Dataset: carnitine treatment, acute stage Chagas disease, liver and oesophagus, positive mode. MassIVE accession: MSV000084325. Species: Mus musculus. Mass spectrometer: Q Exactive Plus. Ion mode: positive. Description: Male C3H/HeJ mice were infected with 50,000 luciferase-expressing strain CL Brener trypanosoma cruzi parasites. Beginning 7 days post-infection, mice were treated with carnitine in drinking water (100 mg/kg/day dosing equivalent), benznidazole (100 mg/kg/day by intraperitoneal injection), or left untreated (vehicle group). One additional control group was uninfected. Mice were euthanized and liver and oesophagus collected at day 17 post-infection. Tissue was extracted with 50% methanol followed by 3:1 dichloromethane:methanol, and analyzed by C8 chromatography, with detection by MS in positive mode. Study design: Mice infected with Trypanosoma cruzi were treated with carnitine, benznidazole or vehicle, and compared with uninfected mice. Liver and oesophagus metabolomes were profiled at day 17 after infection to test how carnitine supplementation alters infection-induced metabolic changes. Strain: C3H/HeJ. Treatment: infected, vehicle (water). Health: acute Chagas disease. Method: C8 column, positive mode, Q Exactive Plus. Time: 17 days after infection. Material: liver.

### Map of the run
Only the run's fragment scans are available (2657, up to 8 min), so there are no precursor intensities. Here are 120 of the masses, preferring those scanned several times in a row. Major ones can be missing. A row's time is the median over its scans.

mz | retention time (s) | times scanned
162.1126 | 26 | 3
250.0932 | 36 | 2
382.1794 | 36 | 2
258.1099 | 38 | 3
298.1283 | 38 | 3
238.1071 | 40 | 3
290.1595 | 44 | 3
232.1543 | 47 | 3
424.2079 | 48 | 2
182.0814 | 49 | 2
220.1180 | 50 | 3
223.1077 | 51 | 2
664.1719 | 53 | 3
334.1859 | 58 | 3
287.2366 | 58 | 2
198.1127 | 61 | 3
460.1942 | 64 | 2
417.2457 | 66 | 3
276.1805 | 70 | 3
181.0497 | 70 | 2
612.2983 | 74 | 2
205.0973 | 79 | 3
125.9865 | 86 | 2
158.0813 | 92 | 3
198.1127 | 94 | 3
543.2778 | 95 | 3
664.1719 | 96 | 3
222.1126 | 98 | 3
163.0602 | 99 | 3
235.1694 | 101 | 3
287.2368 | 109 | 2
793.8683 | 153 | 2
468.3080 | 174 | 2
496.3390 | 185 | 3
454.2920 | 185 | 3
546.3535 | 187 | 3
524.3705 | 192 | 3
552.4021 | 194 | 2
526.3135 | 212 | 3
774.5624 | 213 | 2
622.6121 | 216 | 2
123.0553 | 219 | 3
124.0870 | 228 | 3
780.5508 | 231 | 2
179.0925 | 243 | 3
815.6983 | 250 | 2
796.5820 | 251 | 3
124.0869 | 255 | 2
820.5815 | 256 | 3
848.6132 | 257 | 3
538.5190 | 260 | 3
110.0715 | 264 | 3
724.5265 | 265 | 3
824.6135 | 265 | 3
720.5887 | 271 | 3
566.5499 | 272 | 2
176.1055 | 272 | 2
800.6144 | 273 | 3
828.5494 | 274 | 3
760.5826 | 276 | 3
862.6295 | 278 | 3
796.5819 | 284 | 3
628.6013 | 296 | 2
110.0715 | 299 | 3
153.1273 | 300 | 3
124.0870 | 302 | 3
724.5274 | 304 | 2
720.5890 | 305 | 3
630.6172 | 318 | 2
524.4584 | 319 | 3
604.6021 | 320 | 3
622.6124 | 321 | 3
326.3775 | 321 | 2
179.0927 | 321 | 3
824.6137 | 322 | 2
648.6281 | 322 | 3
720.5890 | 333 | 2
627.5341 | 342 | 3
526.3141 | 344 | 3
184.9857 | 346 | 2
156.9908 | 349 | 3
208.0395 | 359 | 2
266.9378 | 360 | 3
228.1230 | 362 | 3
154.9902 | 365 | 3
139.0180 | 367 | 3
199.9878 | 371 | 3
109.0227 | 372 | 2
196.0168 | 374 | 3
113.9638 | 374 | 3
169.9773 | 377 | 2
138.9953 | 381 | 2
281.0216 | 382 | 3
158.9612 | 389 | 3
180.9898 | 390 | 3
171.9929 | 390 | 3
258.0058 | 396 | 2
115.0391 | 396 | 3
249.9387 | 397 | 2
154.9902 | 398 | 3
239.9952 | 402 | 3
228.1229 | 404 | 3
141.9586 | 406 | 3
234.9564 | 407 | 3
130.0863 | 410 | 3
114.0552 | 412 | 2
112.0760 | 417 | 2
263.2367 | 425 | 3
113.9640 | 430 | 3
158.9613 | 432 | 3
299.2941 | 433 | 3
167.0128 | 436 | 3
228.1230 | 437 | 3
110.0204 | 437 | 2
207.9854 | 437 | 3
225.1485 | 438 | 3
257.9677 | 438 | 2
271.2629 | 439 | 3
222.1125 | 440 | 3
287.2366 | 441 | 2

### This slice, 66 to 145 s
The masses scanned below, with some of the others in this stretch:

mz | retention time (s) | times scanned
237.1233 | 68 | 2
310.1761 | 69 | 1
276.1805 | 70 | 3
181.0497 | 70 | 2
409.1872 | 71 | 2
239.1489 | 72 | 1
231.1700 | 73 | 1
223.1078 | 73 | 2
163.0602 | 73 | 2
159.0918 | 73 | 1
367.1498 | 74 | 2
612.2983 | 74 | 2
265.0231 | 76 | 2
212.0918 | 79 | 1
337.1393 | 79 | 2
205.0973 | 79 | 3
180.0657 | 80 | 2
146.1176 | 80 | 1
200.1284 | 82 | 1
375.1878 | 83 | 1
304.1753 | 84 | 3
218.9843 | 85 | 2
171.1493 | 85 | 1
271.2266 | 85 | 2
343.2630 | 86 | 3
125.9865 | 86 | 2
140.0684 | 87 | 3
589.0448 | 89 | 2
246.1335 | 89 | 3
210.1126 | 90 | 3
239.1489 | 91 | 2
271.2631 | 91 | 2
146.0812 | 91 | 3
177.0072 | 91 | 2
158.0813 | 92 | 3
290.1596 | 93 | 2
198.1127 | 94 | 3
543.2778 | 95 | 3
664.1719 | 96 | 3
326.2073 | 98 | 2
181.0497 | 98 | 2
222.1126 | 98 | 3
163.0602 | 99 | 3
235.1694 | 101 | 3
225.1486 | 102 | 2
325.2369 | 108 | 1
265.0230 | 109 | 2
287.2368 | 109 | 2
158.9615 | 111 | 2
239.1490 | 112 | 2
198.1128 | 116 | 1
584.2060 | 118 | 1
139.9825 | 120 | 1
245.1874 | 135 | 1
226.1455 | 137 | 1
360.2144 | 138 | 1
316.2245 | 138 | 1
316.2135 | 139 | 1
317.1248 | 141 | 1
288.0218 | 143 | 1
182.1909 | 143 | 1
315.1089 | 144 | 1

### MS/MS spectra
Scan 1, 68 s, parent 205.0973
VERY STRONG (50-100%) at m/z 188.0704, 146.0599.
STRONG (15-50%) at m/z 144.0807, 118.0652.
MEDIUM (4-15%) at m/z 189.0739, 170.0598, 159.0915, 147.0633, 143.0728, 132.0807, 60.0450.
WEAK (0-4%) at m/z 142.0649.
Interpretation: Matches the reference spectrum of Tryptophan. Formula C11H12N2O2, ion [M+H]+, structure NC(Cc1c[nH]c2ccccc12)C(=O)O. Compound class: Indoles and derivatives.
Annotated peaks: 188.0704 = C11H10NO2+; 170.0598 = C11H8NO+; 159.0915 = C10H11N2+ tryptophan immonium; 146.0599 = C9H8NO+; 144.0807 = C10H10N+; 142.0649 = C10H8N+; 132.0807 = C9H10N+ from *Cc1c[nH]c2ccccc12; 118.0652 = C8H8N+ from *c1c[nH]c2ccccc12

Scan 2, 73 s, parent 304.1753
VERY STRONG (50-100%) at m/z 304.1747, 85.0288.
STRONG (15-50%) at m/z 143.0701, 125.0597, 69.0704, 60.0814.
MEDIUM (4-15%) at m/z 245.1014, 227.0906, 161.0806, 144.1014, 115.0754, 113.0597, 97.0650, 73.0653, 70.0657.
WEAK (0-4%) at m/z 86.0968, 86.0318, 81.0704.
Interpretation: Lipid: CAR 7:1;O2 (C14H25NO6, [M+H]+).
Annotated peaks: 304.1747 = precursor; 245.1014 = C11H17O6+; 161.0806 = C7H13O4+; 144.1014 = C7H14NO2+; 143.0701 = C7H11O3+; 125.0597 = C7H9O2+; 115.0754 = C6H11O2+; 113.0597 = C6H9O2+; 97.0650 = C6H9O+; 86.0968 = C5H12N+; 85.0288 = C4H5O2+; 73.0653 = C4H9O+; 70.0657 = C4H8N+; 69.0704 = C5H9+; 60.0814 = C3H10N+

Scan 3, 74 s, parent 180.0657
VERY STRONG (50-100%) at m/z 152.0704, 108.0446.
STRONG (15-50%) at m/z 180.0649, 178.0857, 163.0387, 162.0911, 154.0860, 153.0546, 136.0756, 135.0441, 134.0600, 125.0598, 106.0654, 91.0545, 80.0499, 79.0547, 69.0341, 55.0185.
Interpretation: Composition C9H10NO3+; not identified further. Estimated probability 1.00.
Annotated peaks: 180.0649 = precursor; 163.0387 = C9H7O3+; 153.0546 = C8H9O3+; 152.0704 = C8H10NO2+; 136.0756 = C8H10NO+; 135.0441 = C8H7O2+; 134.0600 = C8H8NO+; 125.0598 = C7H9O2+; 108.0446 = C6H6NO+; 106.0654 = C7H8N+; 91.0545 = C7H7+; 80.0499 = C5H6N+; 79.0547 = C6H7+; 69.0341 = C4H5O+; 55.0185 = C3H3O+

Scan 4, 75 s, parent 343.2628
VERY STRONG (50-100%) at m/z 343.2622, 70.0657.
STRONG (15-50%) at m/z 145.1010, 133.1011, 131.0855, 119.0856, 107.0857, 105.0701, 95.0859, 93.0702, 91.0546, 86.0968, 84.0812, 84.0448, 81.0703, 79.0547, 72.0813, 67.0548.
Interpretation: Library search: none. No confident formula. Low-mass fragments fit 145.1010 C11H13+, 133.1011 C10H13+, 131.0855 C10H11+, 119.0856 C9H11+, 107.0857 C8H11+, 105.0701 C8H9+, 95.0859 C7H11+, 93.0702 C7H9+, 91.0546 C7H7+, 86.0968 C5H12N+, 84.0812 C5H10N+, 84.0448 C4H6NO+, 81.0703 C6H9+, 79.0547 C6H7+, 72.0813 C4H10N+, 70.0657 C4H8N+, 67.0548 C5H7+. Commonly read as 91.0546 (benzyl or tropylium), 86.0968 (leucine or isoleucine immonium), 84.0812 (lysine or pipecolate immonium), though other structures fit.

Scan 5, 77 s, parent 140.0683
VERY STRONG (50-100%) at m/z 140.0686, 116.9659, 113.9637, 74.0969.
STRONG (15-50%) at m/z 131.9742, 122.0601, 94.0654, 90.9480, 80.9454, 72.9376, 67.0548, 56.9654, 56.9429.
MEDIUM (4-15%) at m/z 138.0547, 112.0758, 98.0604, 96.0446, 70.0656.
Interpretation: Likely inorganic or metal-containing ion. This scan alone may not settle the call. Estimated probability 0.78.

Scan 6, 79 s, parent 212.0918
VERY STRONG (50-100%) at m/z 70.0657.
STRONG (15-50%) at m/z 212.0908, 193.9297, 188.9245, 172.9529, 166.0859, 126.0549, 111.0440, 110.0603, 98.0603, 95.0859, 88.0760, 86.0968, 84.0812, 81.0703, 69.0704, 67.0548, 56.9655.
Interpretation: Composition C10H14NO4+; not identified further. This scan alone may not settle the call. Estimated probability 0.97.
Annotated peaks: 212.0908 = precursor; 166.0859 = C9H12NO2+; 126.0549 = C6H8NO2+; 111.0440 = C6H7O2+; 110.0603 = C6H8NO+; 98.0603 = C5H8NO+; 95.0859 = C7H11+; 88.0760 = C4H10NO+; 84.0812 = C5H10N+; 81.0703 = C6H9+; 70.0657 = C4H8N+; 69.0704 = C5H9+; 67.0548 = C5H7+
Candidates for C10H13NO4 [M+H]+, with the chance of each: 6% CC12C(=O)N(O)C(=O)C1(C)C1CCC2O1; 5% CC12C(O)=NC(=O)C1(CO)C1CCC2O1; 89% none of these

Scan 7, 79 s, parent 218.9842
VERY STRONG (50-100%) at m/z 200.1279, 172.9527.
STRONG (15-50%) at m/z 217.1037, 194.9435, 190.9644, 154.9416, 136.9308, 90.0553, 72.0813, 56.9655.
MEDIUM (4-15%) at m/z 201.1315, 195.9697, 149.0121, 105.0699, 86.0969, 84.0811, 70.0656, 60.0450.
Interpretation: Likely inorganic or metal-containing ion. This scan alone may not settle the call. Estimated probability 0.78.

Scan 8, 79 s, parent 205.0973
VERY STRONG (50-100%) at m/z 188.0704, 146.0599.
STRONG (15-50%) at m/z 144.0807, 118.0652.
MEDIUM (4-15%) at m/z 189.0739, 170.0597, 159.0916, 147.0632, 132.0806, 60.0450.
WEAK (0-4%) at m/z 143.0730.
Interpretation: C11H12N2O2, seen as [M+H]+. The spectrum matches Tryptophan, NC(Cc1c[nH]c2ccccc12)C(=O)O (MSI level 2). Ambiguous: O=C(O)CNCc1c[nH]c2ccccc12 fits too. Class: Organoheterocyclic compounds / Indoles and derivatives.
Annotated peaks: 188.0704 = C11H10NO2+; 170.0597 = C11H8NO+; 159.0916 = C10H11N2+; 146.0599 = C9H8NO+; 144.0807 = C10H10N+; 132.0806 = C9H10N+; 118.0652 = C8H8N+

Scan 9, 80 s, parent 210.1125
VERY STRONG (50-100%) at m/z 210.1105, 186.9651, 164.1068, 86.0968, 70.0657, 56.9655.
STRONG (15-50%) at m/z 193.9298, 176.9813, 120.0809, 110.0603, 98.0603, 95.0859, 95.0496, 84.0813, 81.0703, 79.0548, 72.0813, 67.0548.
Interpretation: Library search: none. No confident formula. Losses from the precursor: CH2O2 to 164.1068, C5H7NO3 to 81.0703. Low-mass fragments fit 120.0809 C8H10N+, 110.0603 C6H8NO+, 98.0603 C5H8NO+, 95.0859 C7H11+, 95.0496 C6H7O+, 86.0968 C5H12N+, 84.0813 C5H10N+, 81.0703 C6H9+, 79.0548 C6H7+, 72.0813 C4H10N+, 70.0657 C4H8N+, 67.0548 C5H7+. Commonly read as 120.0809 (phenylalanine immonium), 86.0968 (leucine or isoleucine immonium), 84.0813 (lysine or pipecolate immonium), though other structures fit.

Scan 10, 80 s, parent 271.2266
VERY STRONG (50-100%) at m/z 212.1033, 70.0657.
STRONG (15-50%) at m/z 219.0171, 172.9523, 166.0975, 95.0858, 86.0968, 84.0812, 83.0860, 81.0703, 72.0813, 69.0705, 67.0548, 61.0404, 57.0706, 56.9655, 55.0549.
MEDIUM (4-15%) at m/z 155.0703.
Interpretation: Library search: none. No confident formula. Low-mass fragments fit 95.0858 C7H11+, 83.0860 C6H11+, 81.0703 C6H9+, 70.0657 C4H8N+, 69.0705 C5H9+, 67.0548 C5H7+, 57.0706 C4H9+, 55.0549 C4H7+. Commonly read as 70.0657 (proline immonium), though other structures fit.

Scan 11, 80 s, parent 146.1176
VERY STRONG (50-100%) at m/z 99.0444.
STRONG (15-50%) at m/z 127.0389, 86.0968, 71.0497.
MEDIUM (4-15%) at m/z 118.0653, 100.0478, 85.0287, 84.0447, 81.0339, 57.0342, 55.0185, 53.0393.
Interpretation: Composition C7H16NO2+; not identified further. Some main peaks are unassigned, so the spectrum may be mixed.

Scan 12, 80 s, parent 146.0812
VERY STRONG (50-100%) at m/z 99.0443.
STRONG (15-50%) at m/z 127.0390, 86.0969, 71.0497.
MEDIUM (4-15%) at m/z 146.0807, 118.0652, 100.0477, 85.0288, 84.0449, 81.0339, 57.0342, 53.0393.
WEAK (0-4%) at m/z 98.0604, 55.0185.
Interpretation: Composition C6H12NO3+; not identified further. Estimated probability 0.94.
Annotated peaks: 146.0807 = precursor; 99.0443 = C5H7O2+; 85.0288 = C4H5O2+; 84.0449 = C4H6NO+; 81.0339 = C5H5O+; 71.0497 = C4H7O+; 57.0342 = C3H5O+; 53.0393 = C4H5+

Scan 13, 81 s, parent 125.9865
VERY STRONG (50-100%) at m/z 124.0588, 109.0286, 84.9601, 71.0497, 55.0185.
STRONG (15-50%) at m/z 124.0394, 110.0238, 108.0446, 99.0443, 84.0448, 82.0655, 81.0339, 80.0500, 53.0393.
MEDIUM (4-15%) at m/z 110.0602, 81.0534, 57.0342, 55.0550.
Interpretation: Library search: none. No confident formula.

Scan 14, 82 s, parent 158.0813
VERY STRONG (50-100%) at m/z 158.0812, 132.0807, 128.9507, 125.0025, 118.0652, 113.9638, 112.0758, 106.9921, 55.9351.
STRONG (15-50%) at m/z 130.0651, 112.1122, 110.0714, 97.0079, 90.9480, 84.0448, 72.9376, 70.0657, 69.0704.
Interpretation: Best ion formula, uncertain: C7H12NO3+. The call may need more than this one scan. Some main peaks are unassigned, so the spectrum may be mixed.

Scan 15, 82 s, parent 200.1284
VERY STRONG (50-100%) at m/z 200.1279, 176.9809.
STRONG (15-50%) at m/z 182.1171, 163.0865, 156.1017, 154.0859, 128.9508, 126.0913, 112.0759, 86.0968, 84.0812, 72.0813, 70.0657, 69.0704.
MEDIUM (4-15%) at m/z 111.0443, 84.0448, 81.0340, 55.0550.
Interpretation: Best ion formula, uncertain: C10H18NO3+. Estimated probability 0.78.
Annotated peaks: 200.1279 = precursor; 182.1171 = C10H16NO2+; 156.1017 = C8H14NO2+; 154.0859 = C8H12NO2+; 126.0913 = C7H12NO+; 112.0759 = C6H10NO+; 111.0443 = C6H7O2+; 86.0968 = C5H12N+; 84.0812 = C5H10N+; 84.0448 = C4H6NO+; 81.0340 = C5H5O+; 72.0813 = C4H10N+; 70.0657 = C4H8N+; 69.0704 = C5H9+; 55.0550 = C4H7+

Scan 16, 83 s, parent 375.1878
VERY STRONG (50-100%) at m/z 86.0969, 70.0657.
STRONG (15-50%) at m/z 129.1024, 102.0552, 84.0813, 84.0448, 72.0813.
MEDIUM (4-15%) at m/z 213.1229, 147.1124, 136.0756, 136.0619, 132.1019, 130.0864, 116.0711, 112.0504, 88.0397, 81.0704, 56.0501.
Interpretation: Likely formula C15H26N4O7 ([M+H]+, ion C15H27N4O7+). Estimated probability 0.78.
Annotated peaks: 213.1229 = C10H17N2O3+; 147.1124 = C6H15N2O2+; 136.0756 = C8H10NO+; 132.1019 = C6H14NO2+; 130.0864 = C6H12NO2+; 129.1024 = C6H13N2O+; 116.0711 = C5H10NO2+; 112.0504 = C4H6N3O+; 102.0552 = C4H8NO2+; 88.0397 = C3H6NO2+; 86.0969 = C5H12N+; 84.0813 = C5H10N+; 84.0448 = C4H6NO+; 81.0704 = C6H9+; 72.0813 = C4H10N+; 70.0657 = C4H8N+; 56.0501 = C3H6N+
Candidates for C15H26N4O7 [M+H]+, with the chance of each: 7% Gln-Asp-Ile, CCC(C)C(NC(=O)C(CC(=O)O)NC(=O)C(N)CCC(N)=O)C(=O)O; 3% Asn-Glu-Ile, CCC(C)C(NC(=O)C(CCC(=O)O)NC(=O)C(N)CC(N)=O)C(=O)O; 90% none of these

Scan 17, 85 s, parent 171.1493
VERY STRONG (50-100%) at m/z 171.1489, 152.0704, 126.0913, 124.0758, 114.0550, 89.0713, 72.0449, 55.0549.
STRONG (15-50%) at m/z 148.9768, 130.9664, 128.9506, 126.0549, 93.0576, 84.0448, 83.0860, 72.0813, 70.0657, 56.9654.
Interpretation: Best ion formula, uncertain: C9H19N2O+. Estimated probability 0.56.
Annotated peaks: 171.1489 = precursor; 126.0913 = C7H12NO+; 93.0576 = C6H7N+•; 89.0713 = C3H9N2O+; 84.0448 = C4H6NO+; 83.0860 = C6H11+; 72.0813 = C4H10N+; 72.0449 = C3H6NO+; 70.0657 = C4H8N+; 55.0549 = C4H7+

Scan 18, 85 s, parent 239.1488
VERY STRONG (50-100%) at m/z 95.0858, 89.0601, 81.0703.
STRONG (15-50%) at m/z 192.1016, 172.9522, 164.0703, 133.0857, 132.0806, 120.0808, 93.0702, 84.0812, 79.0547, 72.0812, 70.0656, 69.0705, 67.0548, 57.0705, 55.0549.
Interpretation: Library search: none. No confident formula. Low-mass fragments fit 132.0806 C9H10N+, 120.0808 C8H10N+, 89.0601 C4H9O2+, 84.0812 C5H10N+, 72.0812 C4H10N+, 70.0656 C4H8N+, 69.0705 C5H9+, 67.0548 C5H7+, 57.0705 C4H9+, 55.0549 C4H7+. Commonly read as 120.0808 (phenylalanine immonium), 89.0601 (polyethylene glycol unit), 84.0812 (lysine or pipecolate immonium), though other structures fit.

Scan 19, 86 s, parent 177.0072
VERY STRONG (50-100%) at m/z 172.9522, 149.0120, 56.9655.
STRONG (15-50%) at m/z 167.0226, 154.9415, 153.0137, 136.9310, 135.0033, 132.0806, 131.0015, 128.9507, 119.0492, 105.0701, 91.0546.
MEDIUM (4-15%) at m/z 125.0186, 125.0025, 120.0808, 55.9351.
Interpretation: Probably not a sample metabolite as such: iron adduct ion, FeC2H9N4O2+. Estimated probability 0.94.

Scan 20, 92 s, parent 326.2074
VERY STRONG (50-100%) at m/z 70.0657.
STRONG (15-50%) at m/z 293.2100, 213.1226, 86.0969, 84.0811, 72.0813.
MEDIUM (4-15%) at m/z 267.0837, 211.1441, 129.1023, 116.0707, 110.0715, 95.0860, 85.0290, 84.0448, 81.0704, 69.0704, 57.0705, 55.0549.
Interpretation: Likely formula C16H27N3O4 ([M+H]+, ion C16H28N3O4+). Estimated probability 0.99.
Annotated peaks: 211.1441 = C11H19N2O2+; 129.1023 = C6H13N2O+; 116.0707 = C5H10NO2+; 110.0715 = C5H8N3+; 95.0860 = C7H11+; 86.0969 = C5H12N+; 85.0290 = C4H5O2+; 84.0811 = C5H10N+; 84.0448 = C4H6NO+; 81.0704 = C6H9+; 72.0813 = C4H10N+; 70.0657 = C4H8N+; 69.0704 = C5H9+; 57.0705 = C4H9+; 55.0549 = C4H7+
Candidates for C16H27N3O4 [M+H]+, with the chance of each: 21% Ile-Pro-Pro, CCC(C)C(N)C(=O)N1CCCC1C(=O)N1CCCC1C(=O)O; 20% Leu-Pro-Pro, CC(C)CC(N)C(=O)N1CCCC1C(=O)N1CCCC1C(=O)O; 59% none of these

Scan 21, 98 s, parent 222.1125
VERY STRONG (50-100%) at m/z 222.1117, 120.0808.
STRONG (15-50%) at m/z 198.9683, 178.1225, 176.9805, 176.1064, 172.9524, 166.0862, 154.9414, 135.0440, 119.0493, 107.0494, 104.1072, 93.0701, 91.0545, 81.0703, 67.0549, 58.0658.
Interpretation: Composition C12H16NO3+; not identified further. Estimated probability 0.98.
Annotated peaks: 222.1117 = precursor; 178.1225 = C11H16NO+; 176.1064 = C11H14NO+; 166.0862 = C9H12NO2+; 135.0440 = C8H7O2+; 120.0808 = C8H10N+; 119.0493 = C8H7O+; 107.0494 = C7H7O+; 93.0701 = C7H9+; 91.0545 = C7H7+; 81.0703 = C6H9+; 67.0549 = C5H7+; 58.0658 = C3H8N+
Candidates for C12H15NO3 [M+H]+, with the chance of each: 10% 3-phenyl-2-(propanoylamino)propanoic acid, CCC(=O)NC(Cc1ccccc1)C(=O)O; 90% none of these

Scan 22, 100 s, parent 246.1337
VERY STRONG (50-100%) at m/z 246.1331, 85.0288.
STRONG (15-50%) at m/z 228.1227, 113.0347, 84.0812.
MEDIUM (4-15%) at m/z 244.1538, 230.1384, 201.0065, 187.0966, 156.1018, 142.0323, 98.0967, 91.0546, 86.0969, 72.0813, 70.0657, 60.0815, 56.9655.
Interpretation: CAR 4:1;O, C11H19NO5, [M+H]+; acylcarnitine by its class-specific fragments. The places of the oxygens and of any double bond are not determined.
Annotated peaks: 246.1331 = precursor; 228.1227 = C11H18NO4+; 187.0966 = C9H15O4+; 156.1018 = C8H14NO2+; 98.0967 = C6H12N+; 91.0546 = C7H7+; 86.0969 = C5H12N+; 85.0288 = C4H5O2+; 84.0812 = C5H10N+; 72.0813 = C4H10N+; 70.0657 = C4H8N+; 60.0815 = C3H10N+

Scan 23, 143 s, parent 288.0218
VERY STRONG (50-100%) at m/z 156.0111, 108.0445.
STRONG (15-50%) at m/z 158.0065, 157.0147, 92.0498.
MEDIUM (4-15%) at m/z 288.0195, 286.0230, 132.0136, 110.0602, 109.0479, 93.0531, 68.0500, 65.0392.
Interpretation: Likely formula C10H10ClN3O3S ([M+H]+, ion C10H11ClN3O3S+). This scan alone may not settle the call. Estimated probability 0.72.
Annotated peaks: 288.0195 = precursor; 156.0111 = C6H6NO2S+; 110.0602 = C6H8NO+; 108.0445 = C6H6NO+; 92.0498 = C6H6N+; 68.0500 = C4H6N+; 65.0392 = C5H5+
Candidates for C10H10ClN3O3S [M+H]+, with the chance of each: 47% Cc1onc(NS(=O)(=O)c2ccc(N)cc2)c1Cl; 53% none of these

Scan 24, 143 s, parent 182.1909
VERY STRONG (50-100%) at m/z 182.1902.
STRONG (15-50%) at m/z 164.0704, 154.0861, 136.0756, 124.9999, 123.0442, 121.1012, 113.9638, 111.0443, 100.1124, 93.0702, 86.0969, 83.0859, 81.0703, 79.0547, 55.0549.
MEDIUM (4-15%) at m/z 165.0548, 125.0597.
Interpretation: Best ion formula, uncertain: C12H24N+. This scan alone may not settle the call.

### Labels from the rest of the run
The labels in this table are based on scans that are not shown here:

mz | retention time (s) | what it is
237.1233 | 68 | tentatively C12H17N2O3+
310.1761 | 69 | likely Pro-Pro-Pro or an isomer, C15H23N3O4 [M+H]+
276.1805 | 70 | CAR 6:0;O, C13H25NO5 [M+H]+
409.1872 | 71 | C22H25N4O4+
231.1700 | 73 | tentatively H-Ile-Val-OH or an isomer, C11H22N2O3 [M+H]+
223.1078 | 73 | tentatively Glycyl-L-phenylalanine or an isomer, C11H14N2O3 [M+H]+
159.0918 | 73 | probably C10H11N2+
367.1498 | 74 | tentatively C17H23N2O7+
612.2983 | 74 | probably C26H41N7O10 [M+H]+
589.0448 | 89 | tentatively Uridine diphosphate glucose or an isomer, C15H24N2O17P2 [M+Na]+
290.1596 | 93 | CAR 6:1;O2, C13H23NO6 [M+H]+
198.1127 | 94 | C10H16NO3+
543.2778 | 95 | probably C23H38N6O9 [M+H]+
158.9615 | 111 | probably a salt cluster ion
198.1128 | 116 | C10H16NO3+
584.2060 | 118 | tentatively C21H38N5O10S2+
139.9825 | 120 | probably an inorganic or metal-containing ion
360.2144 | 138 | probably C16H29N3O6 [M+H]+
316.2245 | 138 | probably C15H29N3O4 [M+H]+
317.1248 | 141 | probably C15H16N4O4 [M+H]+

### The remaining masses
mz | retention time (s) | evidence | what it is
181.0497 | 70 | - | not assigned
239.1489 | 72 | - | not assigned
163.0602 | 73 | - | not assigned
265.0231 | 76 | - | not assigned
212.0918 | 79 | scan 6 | probably C10H14NO4+
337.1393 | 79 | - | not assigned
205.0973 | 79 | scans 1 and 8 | putatively Tryptophan, C11H12N2O2 [M+H]+
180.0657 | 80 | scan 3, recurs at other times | C9H10NO3+ (perhaps background, or a peak's tail)
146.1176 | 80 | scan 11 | probably C7H16NO2+ (the spectrum may be mixed)
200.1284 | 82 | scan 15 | tentatively C10H18NO3+
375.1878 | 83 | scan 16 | probably C15H26N4O7 [M+H]+
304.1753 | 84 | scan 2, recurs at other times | CAR 7:1;O2, C14H25NO6 [M+H]+ (perhaps background, or a peak's tail)
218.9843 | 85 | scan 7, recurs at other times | probably an inorganic or metal-containing ion (perhaps background, or a peak's tail)
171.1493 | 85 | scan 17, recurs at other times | tentatively C9H19N2O+ (perhaps background, or a peak's tail)
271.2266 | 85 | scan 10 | not assigned
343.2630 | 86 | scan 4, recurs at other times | not assigned (perhaps background, or a peak's tail)
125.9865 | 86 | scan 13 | not assigned
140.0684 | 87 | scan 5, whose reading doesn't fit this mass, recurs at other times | not assigned (perhaps background, or a peak's tail)
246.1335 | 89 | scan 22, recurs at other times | CAR 4:1;O, C11H19NO5 [M+H]+ (perhaps background, or a peak's tail)
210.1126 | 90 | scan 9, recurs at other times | not assigned (perhaps background, or a peak's tail)
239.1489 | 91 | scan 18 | not assigned
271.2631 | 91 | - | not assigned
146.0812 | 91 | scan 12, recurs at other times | C6H12NO3+ (perhaps background, or a peak's tail)
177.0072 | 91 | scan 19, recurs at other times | probably an iron adduct ion (perhaps background, or a peak's tail)
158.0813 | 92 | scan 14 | tentatively C7H12NO3+ (the spectrum may be mixed)
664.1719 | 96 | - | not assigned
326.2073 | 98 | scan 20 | probably C16H27N3O4 [M+H]+
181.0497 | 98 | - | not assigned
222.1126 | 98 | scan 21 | C12H16NO3+
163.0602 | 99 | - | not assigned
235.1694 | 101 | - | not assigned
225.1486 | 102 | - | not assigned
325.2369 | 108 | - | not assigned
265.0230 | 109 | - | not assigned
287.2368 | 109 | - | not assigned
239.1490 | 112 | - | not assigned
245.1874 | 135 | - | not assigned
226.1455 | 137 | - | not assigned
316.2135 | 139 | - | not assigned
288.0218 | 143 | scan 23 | probably C10H10ClN3O3S [M+H]+
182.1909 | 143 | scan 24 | tentatively C12H24N+
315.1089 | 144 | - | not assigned